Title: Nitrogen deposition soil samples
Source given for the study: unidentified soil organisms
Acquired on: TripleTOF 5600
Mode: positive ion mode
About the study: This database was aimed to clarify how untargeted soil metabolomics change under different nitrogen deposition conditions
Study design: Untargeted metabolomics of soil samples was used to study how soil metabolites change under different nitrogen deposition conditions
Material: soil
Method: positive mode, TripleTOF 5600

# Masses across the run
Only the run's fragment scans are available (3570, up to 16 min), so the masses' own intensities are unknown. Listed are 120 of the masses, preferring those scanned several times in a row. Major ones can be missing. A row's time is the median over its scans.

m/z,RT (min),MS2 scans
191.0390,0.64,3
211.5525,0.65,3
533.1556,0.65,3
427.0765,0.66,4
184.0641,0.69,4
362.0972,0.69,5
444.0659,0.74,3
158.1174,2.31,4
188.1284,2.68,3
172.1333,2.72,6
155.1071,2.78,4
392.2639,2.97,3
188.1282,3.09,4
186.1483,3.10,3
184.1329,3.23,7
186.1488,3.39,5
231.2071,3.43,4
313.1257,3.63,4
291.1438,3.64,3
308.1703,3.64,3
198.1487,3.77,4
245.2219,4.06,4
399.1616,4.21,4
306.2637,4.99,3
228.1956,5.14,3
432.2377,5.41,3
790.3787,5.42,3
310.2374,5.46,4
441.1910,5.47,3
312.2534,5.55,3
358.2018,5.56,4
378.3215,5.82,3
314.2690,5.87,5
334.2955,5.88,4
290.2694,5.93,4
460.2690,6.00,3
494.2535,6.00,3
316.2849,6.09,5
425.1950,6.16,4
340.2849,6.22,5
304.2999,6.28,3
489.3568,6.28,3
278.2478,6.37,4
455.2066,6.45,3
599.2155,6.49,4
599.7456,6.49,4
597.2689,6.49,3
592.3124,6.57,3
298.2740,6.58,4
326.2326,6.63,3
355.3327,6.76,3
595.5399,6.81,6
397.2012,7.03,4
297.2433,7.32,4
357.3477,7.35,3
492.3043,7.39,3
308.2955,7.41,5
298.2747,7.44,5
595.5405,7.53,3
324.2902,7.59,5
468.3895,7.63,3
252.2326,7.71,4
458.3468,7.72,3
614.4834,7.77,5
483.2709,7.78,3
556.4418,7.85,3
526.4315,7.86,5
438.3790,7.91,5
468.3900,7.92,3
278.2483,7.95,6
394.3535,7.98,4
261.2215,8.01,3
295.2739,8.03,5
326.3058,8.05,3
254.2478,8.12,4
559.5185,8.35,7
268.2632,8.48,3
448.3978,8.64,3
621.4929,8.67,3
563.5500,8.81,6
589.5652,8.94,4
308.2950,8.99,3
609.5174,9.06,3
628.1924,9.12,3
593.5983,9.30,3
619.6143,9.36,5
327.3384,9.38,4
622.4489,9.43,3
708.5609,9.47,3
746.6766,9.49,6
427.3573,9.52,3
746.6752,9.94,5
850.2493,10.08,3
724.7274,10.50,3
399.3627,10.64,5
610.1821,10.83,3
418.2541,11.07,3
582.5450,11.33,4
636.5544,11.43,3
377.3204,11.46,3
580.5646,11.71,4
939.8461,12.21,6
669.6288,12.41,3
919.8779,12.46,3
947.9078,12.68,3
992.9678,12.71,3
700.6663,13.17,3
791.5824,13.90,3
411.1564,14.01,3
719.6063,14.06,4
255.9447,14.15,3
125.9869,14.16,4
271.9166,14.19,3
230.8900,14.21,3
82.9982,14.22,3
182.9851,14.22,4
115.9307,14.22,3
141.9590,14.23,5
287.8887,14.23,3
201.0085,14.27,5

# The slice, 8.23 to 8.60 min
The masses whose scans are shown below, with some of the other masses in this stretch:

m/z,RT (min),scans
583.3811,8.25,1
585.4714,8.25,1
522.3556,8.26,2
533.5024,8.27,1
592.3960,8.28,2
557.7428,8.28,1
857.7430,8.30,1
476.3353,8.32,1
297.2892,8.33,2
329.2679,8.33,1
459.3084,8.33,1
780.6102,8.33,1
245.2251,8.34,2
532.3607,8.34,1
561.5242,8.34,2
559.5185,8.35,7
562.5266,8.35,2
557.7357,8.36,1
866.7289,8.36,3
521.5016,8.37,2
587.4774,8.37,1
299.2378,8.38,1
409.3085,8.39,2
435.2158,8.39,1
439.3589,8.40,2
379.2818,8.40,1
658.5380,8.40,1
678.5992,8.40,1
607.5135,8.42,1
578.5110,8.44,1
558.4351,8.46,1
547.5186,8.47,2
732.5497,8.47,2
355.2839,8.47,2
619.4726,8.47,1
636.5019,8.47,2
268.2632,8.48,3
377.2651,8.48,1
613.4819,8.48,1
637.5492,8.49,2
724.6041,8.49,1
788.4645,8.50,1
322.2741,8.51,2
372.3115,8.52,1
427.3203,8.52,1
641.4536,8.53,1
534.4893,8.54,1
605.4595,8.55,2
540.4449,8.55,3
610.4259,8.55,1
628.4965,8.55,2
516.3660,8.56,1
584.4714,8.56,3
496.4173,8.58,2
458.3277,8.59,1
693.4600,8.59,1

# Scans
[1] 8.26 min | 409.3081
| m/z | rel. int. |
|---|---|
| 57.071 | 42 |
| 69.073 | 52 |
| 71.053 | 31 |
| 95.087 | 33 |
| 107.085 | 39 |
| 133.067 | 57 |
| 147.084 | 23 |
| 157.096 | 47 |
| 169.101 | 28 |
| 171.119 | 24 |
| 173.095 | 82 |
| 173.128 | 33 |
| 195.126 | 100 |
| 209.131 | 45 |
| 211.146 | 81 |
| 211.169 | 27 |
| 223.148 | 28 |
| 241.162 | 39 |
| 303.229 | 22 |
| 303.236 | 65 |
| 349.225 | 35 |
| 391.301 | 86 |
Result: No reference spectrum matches. No formula scored well. Fragments with one fitting formula: 95.087 C7H11+, 57.071 C4H9+.

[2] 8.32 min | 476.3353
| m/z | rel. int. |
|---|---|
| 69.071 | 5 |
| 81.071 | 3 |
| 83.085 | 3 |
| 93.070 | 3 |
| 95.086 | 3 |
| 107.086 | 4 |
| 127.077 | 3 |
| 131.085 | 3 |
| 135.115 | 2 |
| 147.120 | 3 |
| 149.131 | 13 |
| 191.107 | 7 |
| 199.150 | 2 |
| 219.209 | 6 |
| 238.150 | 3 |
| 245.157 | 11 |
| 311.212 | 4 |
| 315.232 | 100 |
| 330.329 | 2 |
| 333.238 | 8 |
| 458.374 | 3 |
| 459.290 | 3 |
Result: [M+NH4]+ of C28H42O5; a weak lead is Chaxine B, CC(C)C(C)C=CC(C)C1CCC2C(=CC(=O)OC3(C)CCC(O)CC3=O)C(=O)CCC21C or something close to it. (p = 0.51).
Possible structures for C28H42O5 [M+NH4]+ (probability):
Chaxine B, CC(C)C(C)C=CC(C)C1CCC2C(=CC(=O)OC3(C)CCC(O)CC3=O)C(=O)CCC21C 0.41
CC(C)C(C)C=CC(C)C1CCC2C(=CC(=O)OC3CCC(C)(O)C(=O)C3)C(=O)CCC21C 0.06
something else 0.53
Annotated peaks:
69.071 C5H9+
191.107 C12H15O2+
219.209 C16H27+
315.232 C21H31O2+ (loss of C7H15NO3)

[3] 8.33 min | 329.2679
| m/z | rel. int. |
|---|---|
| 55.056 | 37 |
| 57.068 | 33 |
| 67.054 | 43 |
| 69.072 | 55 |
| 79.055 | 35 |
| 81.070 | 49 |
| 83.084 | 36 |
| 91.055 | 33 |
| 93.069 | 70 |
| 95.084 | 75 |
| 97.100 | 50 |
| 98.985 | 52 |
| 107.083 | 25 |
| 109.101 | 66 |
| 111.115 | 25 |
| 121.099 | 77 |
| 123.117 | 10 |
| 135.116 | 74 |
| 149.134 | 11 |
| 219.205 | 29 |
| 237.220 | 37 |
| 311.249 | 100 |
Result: Ion C19H37O4+, likely [M+H]+ of C19H36O4; structure open. (p = 0.87).
Annotated peaks:
55.056 C4H7+
57.068 C4H9+
67.054 C5H7+
79.055 C6H7+
81.070 C6H9+
83.084 C6H11+
91.055 C7H7+
93.069 C7H9+
97.100 C7H13+
109.101 C8H13+
123.117 C9H15+
135.116 C10H15+
149.134 C11H17+
237.220 C16H29O+ (loss of C3H8O3)

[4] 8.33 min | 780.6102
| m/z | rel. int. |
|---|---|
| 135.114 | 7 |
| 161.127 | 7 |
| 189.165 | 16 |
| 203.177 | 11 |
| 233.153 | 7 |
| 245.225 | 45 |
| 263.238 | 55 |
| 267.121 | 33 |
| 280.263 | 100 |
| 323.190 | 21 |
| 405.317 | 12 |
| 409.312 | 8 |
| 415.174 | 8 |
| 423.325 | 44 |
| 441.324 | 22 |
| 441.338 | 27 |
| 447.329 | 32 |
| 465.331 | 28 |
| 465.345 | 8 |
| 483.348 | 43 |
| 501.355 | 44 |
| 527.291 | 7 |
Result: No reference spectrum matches. No formula scored well.

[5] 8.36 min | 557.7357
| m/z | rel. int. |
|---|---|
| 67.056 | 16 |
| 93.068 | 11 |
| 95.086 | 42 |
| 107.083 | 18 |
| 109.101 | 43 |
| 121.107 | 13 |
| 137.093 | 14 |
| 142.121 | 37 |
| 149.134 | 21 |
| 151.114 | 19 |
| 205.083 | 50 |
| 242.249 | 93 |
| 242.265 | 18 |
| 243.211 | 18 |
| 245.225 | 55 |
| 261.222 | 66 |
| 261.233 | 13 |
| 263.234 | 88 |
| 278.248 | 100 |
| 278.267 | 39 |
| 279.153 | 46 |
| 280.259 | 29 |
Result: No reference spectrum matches. No formula scored well. Fragments with one fitting formula: 149.134 C11H17+, 95.086 C7H11+.

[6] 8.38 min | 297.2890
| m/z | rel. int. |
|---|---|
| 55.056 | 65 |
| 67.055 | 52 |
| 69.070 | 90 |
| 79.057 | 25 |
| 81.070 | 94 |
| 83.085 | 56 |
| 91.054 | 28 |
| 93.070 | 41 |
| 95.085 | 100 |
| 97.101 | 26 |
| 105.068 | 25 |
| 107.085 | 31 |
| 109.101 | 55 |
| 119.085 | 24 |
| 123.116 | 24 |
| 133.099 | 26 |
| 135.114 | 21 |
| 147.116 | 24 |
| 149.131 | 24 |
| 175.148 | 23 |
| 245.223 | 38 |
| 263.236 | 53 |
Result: Ion formula probably C18H37N2O+. This ion alone may not settle the call. (p = 0.88).
Annotated peaks:
55.056 C4H7+
67.055 C5H7+
69.070 C5H9+
81.070 C6H9+
83.085 C6H11+
91.054 C7H7+
93.070 C7H9+
95.085 C7H11+
97.101 C7H13+
107.085 C8H11+
109.101 C8H13+ (loss of C10H24N2O)
119.085 C9H11+
123.116 C9H15+ (loss of C9H22N2O)
147.116 C11H15+

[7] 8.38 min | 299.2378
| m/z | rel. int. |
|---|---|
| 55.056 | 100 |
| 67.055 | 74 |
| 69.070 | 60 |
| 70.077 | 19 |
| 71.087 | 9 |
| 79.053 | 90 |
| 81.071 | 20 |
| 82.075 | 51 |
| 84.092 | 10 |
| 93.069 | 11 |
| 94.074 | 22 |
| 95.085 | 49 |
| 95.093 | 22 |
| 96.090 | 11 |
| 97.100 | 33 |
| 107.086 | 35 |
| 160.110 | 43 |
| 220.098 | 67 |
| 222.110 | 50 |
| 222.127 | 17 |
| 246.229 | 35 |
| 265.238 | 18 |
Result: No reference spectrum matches. No formula scored well. Fragments with one fitting formula: 107.086 C8H11+, 69.070 C5H9+, 67.055 C5H7+.

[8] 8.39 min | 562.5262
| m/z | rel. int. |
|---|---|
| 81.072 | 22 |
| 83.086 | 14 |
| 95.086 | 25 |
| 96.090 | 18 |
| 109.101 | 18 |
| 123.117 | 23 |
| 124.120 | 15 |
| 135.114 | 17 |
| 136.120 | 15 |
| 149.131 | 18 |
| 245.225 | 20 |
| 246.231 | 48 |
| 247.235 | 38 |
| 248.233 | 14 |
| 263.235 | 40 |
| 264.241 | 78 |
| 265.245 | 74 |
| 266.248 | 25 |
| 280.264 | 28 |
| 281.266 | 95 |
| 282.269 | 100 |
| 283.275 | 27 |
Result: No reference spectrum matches. No formula scored well. Fragments with one fitting formula: 109.101 C8H13+, 95.086 C7H11+, 83.086 C6H11+.

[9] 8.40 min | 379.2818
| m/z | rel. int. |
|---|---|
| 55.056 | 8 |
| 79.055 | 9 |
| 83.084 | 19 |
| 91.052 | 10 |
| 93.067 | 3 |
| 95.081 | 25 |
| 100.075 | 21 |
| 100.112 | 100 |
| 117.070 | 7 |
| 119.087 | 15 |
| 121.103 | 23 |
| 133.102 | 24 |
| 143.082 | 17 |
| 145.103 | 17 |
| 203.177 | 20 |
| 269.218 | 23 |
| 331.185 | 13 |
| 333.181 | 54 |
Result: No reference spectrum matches. No formula scored well. Fragments with one fitting formula: 133.102 C10H13+, 121.103 C9H13+, 119.087 C9H11+, 117.070 C9H9+, 100.112 C6H14N+, 79.055 C6H7+.

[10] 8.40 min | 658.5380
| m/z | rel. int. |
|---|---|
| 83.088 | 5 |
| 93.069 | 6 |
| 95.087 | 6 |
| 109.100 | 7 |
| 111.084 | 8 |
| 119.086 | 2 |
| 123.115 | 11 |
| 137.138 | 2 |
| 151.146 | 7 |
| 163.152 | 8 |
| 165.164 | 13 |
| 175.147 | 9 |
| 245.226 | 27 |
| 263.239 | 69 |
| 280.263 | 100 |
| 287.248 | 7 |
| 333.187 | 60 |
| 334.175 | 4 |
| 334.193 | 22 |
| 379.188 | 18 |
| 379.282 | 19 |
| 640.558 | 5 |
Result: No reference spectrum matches. Candidate ion formulas, none certain: C41H72NO5+ 0.39; C36H72N3O7+ 0.14. Fragments with one fitting formula: 165.164 C12H21+, 95.087 C7H11+.

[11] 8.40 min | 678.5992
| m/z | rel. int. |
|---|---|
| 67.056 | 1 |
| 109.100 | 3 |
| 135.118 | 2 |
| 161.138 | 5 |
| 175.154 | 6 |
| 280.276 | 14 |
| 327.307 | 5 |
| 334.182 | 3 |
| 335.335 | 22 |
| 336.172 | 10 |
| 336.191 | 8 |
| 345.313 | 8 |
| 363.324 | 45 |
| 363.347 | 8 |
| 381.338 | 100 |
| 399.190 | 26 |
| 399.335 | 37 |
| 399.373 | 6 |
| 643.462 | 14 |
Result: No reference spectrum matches. Candidate ion formulas, none certain: C42H80NO5+ 0.11.

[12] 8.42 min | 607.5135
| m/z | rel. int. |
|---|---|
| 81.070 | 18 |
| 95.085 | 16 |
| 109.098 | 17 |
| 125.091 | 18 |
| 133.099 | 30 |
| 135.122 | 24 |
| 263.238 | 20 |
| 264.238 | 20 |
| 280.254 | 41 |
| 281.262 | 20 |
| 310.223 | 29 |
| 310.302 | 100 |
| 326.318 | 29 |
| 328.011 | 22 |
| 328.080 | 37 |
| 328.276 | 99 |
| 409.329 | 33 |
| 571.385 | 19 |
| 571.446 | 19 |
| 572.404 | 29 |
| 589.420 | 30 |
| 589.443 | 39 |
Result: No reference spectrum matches. No formula scored well. Fragments with one fitting formula: 81.070 C6H9+.

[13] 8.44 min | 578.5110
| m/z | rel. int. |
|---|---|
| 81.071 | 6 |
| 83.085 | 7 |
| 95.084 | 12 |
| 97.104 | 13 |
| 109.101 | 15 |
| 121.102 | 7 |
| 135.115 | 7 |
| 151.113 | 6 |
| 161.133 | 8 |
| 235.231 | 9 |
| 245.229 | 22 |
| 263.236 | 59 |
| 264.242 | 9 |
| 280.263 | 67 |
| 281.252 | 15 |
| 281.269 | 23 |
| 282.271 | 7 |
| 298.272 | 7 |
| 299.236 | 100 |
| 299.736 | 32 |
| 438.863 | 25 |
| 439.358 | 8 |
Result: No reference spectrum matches. No formula scored well. Fragments with one fitting formula: 161.133 C12H17+, 151.113 C10H15O+, 121.102 C9H13+, 83.085 C6H11+, 81.071 C6H9+.

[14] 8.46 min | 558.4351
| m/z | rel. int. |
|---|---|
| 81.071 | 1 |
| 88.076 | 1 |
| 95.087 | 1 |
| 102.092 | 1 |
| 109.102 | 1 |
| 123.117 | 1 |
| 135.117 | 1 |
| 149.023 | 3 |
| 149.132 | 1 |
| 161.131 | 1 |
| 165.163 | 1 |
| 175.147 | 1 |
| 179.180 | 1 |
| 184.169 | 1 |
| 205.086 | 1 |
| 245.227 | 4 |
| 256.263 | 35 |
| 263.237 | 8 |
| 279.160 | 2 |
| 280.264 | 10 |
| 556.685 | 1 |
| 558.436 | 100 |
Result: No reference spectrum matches. Candidate ion formulas, none certain: C31H60NO7+ 0.46.

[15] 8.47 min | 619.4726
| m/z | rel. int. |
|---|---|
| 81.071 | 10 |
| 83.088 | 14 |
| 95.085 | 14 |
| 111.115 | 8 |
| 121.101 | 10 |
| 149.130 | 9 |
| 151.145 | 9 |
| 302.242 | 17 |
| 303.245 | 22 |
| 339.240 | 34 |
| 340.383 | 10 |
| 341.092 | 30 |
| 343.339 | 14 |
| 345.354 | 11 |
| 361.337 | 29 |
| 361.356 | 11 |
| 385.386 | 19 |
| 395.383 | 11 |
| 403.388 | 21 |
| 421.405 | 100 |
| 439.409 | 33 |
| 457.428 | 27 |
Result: Ion formula probably C34H67O9+. This scan alone may not settle the call.

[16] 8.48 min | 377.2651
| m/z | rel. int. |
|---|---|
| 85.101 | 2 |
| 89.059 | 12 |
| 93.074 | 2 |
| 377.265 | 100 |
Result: Probably MG 18:2, C21H38O4, as [M+Na]+. This ion alone may not settle the call. (p = 0.76).
Annotated peaks:
85.101 C6H13+
377.265 precursor

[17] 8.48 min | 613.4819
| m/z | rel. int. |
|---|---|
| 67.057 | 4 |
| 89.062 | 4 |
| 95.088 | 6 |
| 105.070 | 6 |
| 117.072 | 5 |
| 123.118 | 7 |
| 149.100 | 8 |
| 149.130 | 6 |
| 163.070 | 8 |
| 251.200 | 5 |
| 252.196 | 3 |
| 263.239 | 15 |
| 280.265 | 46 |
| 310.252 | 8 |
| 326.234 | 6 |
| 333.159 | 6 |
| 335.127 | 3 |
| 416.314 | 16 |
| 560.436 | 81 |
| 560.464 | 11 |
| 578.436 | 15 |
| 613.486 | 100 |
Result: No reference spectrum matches. No formula scored well. Fragments with one fitting formula: 123.118 C9H15+, 105.070 C8H9+.

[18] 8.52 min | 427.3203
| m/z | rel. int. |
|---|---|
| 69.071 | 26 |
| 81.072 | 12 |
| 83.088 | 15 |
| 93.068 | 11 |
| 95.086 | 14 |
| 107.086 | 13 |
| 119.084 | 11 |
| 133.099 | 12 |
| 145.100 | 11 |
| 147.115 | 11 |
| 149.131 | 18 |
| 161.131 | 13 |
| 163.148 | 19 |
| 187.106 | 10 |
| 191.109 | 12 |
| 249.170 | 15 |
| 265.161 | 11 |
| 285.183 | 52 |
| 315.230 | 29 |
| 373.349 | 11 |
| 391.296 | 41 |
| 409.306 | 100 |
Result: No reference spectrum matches. Candidate ion formulas, none certain: C26H44NaO3+ 0.29; C23H43N2O5+ 0.11. Fragments with one fitting formula: 107.086 C8H11+, 95.086 C7H11+, 69.071 C5H9+.

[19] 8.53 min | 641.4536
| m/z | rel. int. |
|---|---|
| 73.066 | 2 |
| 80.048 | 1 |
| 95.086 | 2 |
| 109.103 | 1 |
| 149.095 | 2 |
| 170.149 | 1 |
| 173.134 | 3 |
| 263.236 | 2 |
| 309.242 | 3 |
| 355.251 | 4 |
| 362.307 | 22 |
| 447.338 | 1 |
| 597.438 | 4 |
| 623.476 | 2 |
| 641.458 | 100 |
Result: Ion formula probably C34H66NaO9+. This ion alone may not settle the call.

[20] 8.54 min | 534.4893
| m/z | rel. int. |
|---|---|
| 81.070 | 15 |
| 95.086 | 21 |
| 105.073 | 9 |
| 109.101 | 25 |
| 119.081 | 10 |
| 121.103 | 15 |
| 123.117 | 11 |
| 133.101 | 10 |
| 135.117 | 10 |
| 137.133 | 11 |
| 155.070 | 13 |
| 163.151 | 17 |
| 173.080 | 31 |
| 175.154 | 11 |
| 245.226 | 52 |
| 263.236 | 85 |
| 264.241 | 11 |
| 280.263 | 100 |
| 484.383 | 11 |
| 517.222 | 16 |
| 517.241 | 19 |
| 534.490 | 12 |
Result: Ion formula probably C34H64NO3+. (p = 0.63).
Annotated peaks:
81.070 C6H9+
95.086 C7H11+
109.101 C8H13+
121.103 C9H13+
123.117 C9H15+
133.101 C10H13+
135.117 C10H15+
137.133 C10H17+
155.070 C8H11O3+
245.226 C18H29+
263.236 C18H31O+
280.263 C18H34NO+
534.490 precursor

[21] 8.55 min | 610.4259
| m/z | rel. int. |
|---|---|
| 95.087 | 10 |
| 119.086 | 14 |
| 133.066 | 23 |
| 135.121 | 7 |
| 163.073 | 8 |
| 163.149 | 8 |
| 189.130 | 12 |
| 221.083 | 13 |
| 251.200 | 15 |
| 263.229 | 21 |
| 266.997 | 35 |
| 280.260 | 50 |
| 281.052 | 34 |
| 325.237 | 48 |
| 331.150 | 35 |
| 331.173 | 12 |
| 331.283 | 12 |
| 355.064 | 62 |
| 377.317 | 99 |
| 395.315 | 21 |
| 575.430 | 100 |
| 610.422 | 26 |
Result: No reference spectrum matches. No formula scored well. Fragments with one fitting formula: 163.149 C12H19+, 119.086 C9H11+, 95.087 C7H11+.

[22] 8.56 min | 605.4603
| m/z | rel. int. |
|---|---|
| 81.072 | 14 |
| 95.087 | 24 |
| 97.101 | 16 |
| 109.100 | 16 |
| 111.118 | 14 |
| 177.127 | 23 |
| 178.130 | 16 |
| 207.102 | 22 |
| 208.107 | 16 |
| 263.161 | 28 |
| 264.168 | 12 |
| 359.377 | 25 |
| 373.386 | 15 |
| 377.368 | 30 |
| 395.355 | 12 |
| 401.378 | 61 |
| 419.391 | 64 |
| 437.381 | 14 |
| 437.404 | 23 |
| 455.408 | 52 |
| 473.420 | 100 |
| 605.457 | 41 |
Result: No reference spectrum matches. No formula scored well. Precursor loses C5H8O4 to 473.420. Fragments with one fitting formula: 111.118 C8H15+, 97.101 C7H13+.

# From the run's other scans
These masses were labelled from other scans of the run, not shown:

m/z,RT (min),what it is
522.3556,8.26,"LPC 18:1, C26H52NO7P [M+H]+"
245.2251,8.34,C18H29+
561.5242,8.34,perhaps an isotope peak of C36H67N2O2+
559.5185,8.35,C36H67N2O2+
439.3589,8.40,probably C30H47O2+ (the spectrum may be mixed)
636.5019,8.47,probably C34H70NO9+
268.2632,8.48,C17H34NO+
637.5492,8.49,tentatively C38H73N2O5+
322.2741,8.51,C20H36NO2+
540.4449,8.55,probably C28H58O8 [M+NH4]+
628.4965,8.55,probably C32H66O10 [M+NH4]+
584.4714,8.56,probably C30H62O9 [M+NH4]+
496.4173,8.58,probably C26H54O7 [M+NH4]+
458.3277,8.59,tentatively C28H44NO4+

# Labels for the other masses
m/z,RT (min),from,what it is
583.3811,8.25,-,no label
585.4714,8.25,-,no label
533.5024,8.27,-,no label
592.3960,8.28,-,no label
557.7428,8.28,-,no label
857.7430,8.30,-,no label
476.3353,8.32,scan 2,"tentatively Chaxine B or an isomer, C28H42O5 [M+NH4]+"
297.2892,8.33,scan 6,tentatively C18H37N2O+
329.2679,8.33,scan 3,probably C19H36O4 [M+H]+
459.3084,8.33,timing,probably [M+H]+ of the molecule that gives 476.3353 (tentatively Chaxine B or an isomer)
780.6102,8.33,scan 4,no label
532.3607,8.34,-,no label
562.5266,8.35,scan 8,no label
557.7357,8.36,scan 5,no label
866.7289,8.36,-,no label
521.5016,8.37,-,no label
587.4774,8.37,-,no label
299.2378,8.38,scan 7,no label
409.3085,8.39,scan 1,no label
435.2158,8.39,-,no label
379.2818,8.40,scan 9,no label
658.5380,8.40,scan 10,no label
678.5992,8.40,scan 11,no label
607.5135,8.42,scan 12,no label
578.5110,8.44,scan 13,no label
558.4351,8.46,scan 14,no label
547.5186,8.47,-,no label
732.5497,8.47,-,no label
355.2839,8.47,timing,probably [M+H]+ of the molecule that gives 377.2651 (likely MG 18:2)
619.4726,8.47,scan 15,tentatively C34H67O9+
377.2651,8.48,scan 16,"likely MG 18:2, C21H38O4 [M+Na]+"
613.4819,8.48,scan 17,no label
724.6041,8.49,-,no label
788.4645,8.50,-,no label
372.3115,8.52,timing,probably [M+NH4]+ of the molecule that gives 377.2651 (likely MG 18:2)
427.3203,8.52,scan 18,no label
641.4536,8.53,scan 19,tentatively C34H66NaO9+
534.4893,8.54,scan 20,tentatively C34H64NO3+
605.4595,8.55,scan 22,no label
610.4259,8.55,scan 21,no label
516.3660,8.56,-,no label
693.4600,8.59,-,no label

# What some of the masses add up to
- At 8.32 min, 2 masses probably come from one molecule, tentatively Chaxine B or an isomer (C28H42O5): 476.3353 [M+NH4]+ and 459.3084 [M+H]+.
- At 8.48 min, 3 masses probably come from one molecule, likely MG 18:2 (C21H38O4): 377.2651 [M+Na]+, 355.2839 [M+H]+ and 372.3115 [M+NH4]+.